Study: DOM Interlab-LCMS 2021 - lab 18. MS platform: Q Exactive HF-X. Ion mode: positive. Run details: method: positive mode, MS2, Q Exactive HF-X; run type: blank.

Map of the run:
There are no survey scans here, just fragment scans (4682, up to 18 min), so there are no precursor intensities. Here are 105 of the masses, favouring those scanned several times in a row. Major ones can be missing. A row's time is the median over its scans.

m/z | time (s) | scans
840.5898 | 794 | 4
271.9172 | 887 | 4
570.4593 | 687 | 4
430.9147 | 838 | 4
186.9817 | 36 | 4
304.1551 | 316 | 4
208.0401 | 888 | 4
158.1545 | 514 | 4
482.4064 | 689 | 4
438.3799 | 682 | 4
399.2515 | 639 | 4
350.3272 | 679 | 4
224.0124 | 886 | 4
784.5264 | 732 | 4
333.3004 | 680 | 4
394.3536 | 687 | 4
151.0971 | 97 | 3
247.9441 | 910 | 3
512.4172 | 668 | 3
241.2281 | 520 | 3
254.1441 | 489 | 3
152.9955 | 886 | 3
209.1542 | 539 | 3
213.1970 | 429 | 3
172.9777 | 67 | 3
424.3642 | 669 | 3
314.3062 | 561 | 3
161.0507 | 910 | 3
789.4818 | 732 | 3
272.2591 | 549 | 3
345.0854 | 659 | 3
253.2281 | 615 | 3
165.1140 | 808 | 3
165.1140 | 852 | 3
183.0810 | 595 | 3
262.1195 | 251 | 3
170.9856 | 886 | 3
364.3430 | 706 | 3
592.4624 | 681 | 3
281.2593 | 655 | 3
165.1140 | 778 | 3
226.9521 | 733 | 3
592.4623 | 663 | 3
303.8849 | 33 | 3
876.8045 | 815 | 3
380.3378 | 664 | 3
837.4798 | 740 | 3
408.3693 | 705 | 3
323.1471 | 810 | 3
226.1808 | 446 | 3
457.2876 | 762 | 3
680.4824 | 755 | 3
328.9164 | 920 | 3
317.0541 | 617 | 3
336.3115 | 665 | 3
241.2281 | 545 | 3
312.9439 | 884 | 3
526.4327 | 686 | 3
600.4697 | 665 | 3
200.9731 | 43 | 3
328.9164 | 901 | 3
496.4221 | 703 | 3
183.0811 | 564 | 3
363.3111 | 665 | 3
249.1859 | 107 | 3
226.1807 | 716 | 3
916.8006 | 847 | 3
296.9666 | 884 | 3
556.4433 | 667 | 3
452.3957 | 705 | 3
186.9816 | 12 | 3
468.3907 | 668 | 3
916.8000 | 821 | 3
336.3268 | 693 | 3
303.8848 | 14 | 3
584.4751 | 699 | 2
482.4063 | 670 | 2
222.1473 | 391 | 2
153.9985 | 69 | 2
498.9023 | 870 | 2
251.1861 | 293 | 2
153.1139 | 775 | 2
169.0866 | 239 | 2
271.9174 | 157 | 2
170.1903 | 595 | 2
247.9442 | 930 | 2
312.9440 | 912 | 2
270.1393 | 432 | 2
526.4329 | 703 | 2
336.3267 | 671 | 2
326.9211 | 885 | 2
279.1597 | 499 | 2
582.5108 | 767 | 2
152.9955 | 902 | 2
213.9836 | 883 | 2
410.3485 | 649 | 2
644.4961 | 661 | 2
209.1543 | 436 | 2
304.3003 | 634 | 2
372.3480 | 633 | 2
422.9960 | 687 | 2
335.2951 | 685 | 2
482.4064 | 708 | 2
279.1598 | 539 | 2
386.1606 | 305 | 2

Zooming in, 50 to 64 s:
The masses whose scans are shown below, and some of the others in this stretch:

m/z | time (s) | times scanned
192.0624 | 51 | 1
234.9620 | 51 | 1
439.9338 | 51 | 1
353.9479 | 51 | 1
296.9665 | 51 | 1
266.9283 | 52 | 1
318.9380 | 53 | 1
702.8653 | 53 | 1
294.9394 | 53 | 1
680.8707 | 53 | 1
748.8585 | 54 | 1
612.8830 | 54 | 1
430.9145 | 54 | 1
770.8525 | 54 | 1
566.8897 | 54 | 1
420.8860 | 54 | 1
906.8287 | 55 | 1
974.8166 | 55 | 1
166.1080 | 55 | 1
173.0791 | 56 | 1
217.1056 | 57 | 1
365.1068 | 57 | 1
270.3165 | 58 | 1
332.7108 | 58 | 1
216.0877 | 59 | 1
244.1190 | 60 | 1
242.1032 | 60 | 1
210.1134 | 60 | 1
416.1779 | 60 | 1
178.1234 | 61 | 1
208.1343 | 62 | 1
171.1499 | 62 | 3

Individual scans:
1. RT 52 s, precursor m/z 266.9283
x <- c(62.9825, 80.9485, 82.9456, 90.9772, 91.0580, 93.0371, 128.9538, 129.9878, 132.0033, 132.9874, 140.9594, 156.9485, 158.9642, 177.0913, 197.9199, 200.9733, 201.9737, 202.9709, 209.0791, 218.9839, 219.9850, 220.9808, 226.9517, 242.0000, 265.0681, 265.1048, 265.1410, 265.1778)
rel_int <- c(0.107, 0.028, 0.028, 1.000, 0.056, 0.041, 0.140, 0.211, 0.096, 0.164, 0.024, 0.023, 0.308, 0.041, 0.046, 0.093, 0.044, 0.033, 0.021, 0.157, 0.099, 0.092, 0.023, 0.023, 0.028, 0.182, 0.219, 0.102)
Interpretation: Reads as inorganic or metal-containing ion.

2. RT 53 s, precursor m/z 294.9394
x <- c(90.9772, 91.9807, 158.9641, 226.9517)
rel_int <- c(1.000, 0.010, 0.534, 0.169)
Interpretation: Reads as salt cluster ion.

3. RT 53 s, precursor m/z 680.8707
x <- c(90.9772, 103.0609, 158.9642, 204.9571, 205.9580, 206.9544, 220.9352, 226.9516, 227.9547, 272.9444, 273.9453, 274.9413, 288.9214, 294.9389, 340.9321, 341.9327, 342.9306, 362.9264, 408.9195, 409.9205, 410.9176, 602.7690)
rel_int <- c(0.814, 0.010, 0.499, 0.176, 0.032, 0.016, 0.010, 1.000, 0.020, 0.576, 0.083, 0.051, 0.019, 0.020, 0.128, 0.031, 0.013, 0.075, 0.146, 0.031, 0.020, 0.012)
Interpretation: Reads as inorganic or metal-containing ion.

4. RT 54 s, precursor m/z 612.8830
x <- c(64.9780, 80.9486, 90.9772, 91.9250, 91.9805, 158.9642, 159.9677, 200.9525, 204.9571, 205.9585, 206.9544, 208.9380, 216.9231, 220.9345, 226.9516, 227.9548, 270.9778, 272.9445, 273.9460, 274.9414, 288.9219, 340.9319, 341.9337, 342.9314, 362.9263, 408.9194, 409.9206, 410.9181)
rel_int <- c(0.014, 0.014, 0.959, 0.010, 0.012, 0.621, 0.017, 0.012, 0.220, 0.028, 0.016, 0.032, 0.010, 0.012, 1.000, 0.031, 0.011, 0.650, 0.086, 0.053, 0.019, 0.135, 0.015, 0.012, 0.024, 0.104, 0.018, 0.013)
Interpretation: Reads as inorganic or metal-containing ion.

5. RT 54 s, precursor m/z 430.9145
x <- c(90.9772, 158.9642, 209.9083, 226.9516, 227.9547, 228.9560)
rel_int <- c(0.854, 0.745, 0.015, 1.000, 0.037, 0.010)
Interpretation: Reads as salt cluster ion.

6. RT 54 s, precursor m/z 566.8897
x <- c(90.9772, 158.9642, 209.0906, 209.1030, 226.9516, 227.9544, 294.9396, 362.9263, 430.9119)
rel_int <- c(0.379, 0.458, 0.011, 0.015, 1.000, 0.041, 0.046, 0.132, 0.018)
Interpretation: Reads as salt cluster ion.

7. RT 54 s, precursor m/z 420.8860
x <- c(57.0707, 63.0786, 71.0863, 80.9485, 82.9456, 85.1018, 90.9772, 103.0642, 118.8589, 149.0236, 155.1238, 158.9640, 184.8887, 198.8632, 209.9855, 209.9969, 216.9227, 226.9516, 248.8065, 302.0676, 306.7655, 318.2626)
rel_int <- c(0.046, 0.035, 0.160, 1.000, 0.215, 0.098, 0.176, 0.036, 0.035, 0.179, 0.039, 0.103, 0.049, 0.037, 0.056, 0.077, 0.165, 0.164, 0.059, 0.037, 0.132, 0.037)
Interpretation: Reads as inorganic or metal-containing ion.

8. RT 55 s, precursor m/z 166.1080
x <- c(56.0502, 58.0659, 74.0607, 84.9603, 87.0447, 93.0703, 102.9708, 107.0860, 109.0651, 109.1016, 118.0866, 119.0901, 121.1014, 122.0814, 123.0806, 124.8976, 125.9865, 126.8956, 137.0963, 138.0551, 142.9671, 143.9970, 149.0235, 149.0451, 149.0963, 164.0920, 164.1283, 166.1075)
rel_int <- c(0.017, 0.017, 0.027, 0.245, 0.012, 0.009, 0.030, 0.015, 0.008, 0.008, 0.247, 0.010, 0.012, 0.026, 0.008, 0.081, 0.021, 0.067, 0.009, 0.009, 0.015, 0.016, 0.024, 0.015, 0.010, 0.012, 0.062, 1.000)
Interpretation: C6H16NO4+; most likely C6H15NO4 as [M+H]+. No structure assigned.

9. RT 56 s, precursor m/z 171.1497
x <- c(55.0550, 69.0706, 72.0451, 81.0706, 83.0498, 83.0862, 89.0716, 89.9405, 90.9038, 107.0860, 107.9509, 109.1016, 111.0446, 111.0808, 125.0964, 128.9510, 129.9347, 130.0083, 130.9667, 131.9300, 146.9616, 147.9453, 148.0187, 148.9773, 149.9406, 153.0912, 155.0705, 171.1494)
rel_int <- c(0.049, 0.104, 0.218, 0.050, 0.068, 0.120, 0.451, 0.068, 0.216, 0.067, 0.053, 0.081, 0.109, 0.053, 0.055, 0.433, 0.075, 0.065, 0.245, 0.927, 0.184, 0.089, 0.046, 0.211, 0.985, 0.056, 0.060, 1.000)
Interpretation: Ion formula probably C9H19N2O+. The call may need more than this one scan. Some main peaks are unassigned, so the spectrum may be mixed.

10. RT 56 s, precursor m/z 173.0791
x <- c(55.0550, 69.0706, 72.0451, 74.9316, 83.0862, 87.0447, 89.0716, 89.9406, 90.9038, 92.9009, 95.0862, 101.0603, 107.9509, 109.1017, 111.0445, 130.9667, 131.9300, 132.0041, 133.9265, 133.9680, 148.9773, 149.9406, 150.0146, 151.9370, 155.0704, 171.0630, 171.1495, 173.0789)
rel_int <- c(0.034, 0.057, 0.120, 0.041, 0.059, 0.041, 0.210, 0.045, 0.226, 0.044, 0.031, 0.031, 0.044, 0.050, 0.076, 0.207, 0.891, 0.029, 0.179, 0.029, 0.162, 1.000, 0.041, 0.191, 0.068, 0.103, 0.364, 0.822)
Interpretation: Reads as inorganic or metal-containing ion. This scan alone may not settle the call.

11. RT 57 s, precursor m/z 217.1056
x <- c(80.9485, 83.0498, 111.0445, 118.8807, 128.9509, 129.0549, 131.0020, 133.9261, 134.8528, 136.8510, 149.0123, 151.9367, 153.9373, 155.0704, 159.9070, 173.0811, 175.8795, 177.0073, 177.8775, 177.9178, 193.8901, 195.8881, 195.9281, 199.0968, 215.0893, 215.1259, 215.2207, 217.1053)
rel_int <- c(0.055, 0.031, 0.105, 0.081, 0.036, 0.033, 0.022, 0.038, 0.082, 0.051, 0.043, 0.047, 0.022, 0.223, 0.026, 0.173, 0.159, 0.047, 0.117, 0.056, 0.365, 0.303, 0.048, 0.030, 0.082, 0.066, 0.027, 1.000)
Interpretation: Fragments with one fitting formula: 155.0704 C8H11O3+, 129.0549 C6H9O3+, 111.0445 C6H7O2+. No confident formula. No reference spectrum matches.

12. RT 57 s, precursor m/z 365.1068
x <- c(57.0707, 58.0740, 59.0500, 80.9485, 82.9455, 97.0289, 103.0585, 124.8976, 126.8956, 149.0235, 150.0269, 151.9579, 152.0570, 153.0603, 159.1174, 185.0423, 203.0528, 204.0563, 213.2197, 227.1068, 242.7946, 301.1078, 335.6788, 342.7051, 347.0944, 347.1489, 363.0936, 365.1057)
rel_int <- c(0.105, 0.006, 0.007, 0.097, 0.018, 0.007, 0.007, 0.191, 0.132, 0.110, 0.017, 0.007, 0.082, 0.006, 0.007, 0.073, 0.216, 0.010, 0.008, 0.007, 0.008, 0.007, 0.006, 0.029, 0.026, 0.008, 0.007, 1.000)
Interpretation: C12H22NaO11+; most likely C12H22O11 as [M+Na]+. No structure assigned.

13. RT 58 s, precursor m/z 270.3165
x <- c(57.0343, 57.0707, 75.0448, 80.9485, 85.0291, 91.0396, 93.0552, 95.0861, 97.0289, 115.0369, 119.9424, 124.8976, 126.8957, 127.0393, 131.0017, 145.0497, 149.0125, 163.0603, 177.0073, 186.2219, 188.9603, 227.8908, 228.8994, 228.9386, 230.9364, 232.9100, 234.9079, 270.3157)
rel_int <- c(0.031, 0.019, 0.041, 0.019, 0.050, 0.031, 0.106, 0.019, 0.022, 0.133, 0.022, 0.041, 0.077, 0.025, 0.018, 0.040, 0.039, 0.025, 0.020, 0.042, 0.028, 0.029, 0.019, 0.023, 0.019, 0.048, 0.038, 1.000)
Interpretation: Fragments with one fitting formula: 57.0707 C4H9+, 57.0343 C3H5O+. No confident formula. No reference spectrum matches.

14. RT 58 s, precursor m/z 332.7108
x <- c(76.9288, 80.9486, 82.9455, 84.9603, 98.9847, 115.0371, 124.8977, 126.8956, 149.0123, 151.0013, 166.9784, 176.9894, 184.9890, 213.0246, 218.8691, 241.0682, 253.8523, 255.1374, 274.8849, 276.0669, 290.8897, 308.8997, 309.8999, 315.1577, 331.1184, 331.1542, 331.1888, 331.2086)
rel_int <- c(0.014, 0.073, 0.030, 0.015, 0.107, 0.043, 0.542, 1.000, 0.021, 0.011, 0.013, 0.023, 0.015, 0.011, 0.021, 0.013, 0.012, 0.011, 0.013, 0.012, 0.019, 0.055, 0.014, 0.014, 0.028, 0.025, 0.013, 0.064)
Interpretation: Reads as inorganic or metal-containing ion.

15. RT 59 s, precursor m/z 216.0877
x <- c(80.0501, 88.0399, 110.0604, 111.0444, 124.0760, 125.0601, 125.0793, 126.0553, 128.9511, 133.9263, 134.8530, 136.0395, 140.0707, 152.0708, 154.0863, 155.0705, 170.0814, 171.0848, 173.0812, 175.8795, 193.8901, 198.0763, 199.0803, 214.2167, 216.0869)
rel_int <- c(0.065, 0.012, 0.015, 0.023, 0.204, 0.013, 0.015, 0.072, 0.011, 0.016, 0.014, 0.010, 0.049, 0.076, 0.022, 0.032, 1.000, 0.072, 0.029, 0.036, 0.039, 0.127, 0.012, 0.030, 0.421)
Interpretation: C9H14NO5+; most likely C9H13NO5 as [M+H]+. No structure assigned.
Peak formulas, by exact mass: 80.0501 C5H6N+; 124.0760 C7H10NO+; 126.0553 C6H8NO2+; 140.0707 C7H10NO2+; 152.0708 C8H10NO2+; 170.0814 C8H12NO3+; 198.0763 C9H12NO4+; 216.0869 precursor

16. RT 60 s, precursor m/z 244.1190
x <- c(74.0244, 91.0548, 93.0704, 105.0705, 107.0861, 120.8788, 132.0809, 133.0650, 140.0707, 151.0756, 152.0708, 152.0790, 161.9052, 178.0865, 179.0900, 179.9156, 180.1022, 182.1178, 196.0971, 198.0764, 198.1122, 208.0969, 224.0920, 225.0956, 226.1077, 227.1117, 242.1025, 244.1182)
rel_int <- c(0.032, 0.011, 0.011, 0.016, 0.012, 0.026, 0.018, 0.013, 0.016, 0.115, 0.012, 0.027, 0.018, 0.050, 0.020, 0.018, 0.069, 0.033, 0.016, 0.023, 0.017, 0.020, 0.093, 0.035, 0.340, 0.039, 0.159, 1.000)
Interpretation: C11H18NO5+; most likely C11H17NO5 as [M+H]+. No structure assigned.
Peak formulas, by exact mass: 74.0244 C2H4NO2+; 105.0705 C8H9+; 132.0809 C9H10N+; 140.0707 C7H10NO2+; 151.0756 C9H11O2+; 178.0865 C10H12NO2+; 180.1022 C10H14NO2+; 182.1178 C10H16NO2+; 196.0971 C10H14NO3+; 198.0764 C9H12NO4+; 198.1122 C10H16NO3+; 208.0969 C11H14NO3+; 226.1077 C11H16NO4+; 244.1182 precursor

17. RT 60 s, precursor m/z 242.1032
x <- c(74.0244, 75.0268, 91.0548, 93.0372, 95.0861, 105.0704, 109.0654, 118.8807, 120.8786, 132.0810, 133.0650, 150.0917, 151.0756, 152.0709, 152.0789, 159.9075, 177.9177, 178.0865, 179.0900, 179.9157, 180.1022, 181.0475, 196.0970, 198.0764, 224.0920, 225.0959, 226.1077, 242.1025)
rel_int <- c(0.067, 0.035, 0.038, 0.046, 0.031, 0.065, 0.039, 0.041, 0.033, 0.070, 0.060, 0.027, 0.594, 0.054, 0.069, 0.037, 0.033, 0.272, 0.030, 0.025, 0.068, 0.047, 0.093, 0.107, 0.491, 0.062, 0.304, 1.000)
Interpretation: C11H16NO5+; most likely C11H15NO5 as [M+H]+. No structure assigned. Class: Carboxylic acids and derivatives.
Structure candidates for C11H15NO5 [M+H]+, most likely first: CC(=CC=O)C1CNC(C(=O)O)C1CC(=O)O, p=31%; none of these, p=69%
Peak formulas, by exact mass: 74.0244 C2H4NO2+; 91.0548 C7H7+; 95.0861 C7H11+; 105.0704 C8H9+; 109.0654 C7H9O+; 132.0810 C9H10N+; 133.0650 C9H9O+; 150.0917 C9H12NO+; 151.0756 C9H11O2+; 152.0709 C8H10NO2+; 178.0865 C10H12NO2+; 180.1022 C10H14NO2+; 196.0970 C10H14NO3+; 198.0764 C9H12NO4+; 224.0920 C11H14NO4+; 242.1025 precursor

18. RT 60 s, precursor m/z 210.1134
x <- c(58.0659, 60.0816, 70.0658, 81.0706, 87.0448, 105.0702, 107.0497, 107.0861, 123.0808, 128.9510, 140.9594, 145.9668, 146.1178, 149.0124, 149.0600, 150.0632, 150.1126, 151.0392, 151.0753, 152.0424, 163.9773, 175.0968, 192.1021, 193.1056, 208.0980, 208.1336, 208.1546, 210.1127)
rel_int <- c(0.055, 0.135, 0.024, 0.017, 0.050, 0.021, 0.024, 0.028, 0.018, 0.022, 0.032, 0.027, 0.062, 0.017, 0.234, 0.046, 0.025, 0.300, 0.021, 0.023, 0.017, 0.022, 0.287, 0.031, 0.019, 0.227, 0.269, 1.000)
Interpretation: The ion is C11H16NO3+.
Peak formulas, by exact mass: 58.0659 C3H8N+; 60.0816 C3H10N+; 70.0658 C4H8N+; 81.0706 C6H9+; 87.0448 C4H7O2+; 105.0702 C8H9+; 107.0497 C7H7O+; 107.0861 C8H11+; 123.0808 C8H11O+; 149.0600 C9H9O2+; 151.0392 C8H7O3+; 151.0753 C9H11O2+; 192.1021 C11H14NO2+; 210.1127 precursor

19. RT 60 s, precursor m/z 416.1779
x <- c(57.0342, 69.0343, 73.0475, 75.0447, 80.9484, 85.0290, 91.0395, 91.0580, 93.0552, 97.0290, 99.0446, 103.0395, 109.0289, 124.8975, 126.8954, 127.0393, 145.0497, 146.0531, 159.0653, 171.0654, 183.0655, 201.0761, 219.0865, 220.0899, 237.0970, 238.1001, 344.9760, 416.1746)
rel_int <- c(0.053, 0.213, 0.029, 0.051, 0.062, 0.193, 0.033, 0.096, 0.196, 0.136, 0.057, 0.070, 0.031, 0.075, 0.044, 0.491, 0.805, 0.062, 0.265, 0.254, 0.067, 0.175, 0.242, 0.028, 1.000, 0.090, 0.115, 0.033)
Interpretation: C15H30NO12+; most likely C15H26O12 as [M+NH4]+. No structure assigned.
Peak formulas, by exact mass: 57.0342 C3H5O+; 69.0343 C4H5O+; 75.0447 C3H7O2+; 85.0290 C4H5O2+; 93.0552 C3H9O3+; 97.0290 C5H5O2+; 99.0446 C5H7O2+; 103.0395 C4H7O3+; 127.0393 C6H7O3+; 145.0497 C6H9O4+; 159.0653 C7H11O4+; 171.0654 C8H11O4+; 183.0655 C9H11O4+; 201.0761 C9H13O5+; 219.0865 C9H15O6+; 237.0970 C9H17O7+; 416.1746 precursor

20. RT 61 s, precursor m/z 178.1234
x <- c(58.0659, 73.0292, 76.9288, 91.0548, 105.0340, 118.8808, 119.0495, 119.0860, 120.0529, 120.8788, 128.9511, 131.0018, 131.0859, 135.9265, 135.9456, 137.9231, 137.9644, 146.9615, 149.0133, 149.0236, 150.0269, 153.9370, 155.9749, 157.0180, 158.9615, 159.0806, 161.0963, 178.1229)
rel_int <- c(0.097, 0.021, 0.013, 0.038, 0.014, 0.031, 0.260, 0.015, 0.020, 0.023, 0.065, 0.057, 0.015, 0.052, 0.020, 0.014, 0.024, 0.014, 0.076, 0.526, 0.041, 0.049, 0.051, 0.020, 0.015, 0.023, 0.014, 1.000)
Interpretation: Ion formula probably C11H16NO+. May be an in-source fragment.

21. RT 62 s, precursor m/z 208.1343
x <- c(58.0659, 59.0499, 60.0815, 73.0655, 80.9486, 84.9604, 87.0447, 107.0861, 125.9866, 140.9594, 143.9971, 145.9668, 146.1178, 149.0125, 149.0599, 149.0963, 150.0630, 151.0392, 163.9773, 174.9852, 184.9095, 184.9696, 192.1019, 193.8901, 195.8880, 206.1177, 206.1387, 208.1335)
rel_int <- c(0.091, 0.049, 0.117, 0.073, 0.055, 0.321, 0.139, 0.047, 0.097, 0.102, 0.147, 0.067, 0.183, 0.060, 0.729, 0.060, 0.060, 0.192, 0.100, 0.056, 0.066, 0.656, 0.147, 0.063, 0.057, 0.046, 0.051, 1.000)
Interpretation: Ion formula probably C12H18NO2+.

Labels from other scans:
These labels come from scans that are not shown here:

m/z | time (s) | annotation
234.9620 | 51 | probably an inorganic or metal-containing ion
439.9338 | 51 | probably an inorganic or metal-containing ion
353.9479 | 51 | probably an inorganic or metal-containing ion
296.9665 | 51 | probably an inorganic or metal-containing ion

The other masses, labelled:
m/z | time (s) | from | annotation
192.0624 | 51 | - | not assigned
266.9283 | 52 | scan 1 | probably an inorganic or metal-containing ion
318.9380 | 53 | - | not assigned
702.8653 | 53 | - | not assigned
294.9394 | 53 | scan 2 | probably a salt cluster ion
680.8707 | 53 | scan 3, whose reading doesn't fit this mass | not assigned
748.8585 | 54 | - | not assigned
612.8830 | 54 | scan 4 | probably an inorganic or metal-containing ion
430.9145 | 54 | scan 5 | probably a salt cluster ion
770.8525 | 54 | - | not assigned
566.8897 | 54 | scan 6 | probably a salt cluster ion
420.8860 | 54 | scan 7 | probably an inorganic or metal-containing ion
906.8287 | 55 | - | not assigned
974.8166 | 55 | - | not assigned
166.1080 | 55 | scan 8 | probably C6H15NO4 [M+H]+
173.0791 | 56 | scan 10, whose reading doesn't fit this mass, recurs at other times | not assigned (perhaps background, or a peak's tail)
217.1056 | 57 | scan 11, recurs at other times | not assigned (perhaps background, or a peak's tail)
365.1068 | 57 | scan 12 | probably C12H22O11 [M+Na]+
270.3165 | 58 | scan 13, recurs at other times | not assigned (perhaps background, or a peak's tail)
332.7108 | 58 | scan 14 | probably an inorganic or metal-containing ion
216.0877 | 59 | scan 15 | probably C9H13NO5 [M+H]+
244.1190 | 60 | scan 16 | probably C11H17NO5 [M+H]+
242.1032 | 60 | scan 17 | probably C11H15NO5 [M+H]+
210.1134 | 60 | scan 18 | C11H16NO3+
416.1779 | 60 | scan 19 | probably C15H26O12 [M+NH4]+
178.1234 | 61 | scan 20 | tentatively C11H16NO+
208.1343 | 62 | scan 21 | tentatively C12H18NO2+
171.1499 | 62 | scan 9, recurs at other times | tentatively C9H19N2O+ (the spectrum may be mixed) (perhaps background, or a peak's tail)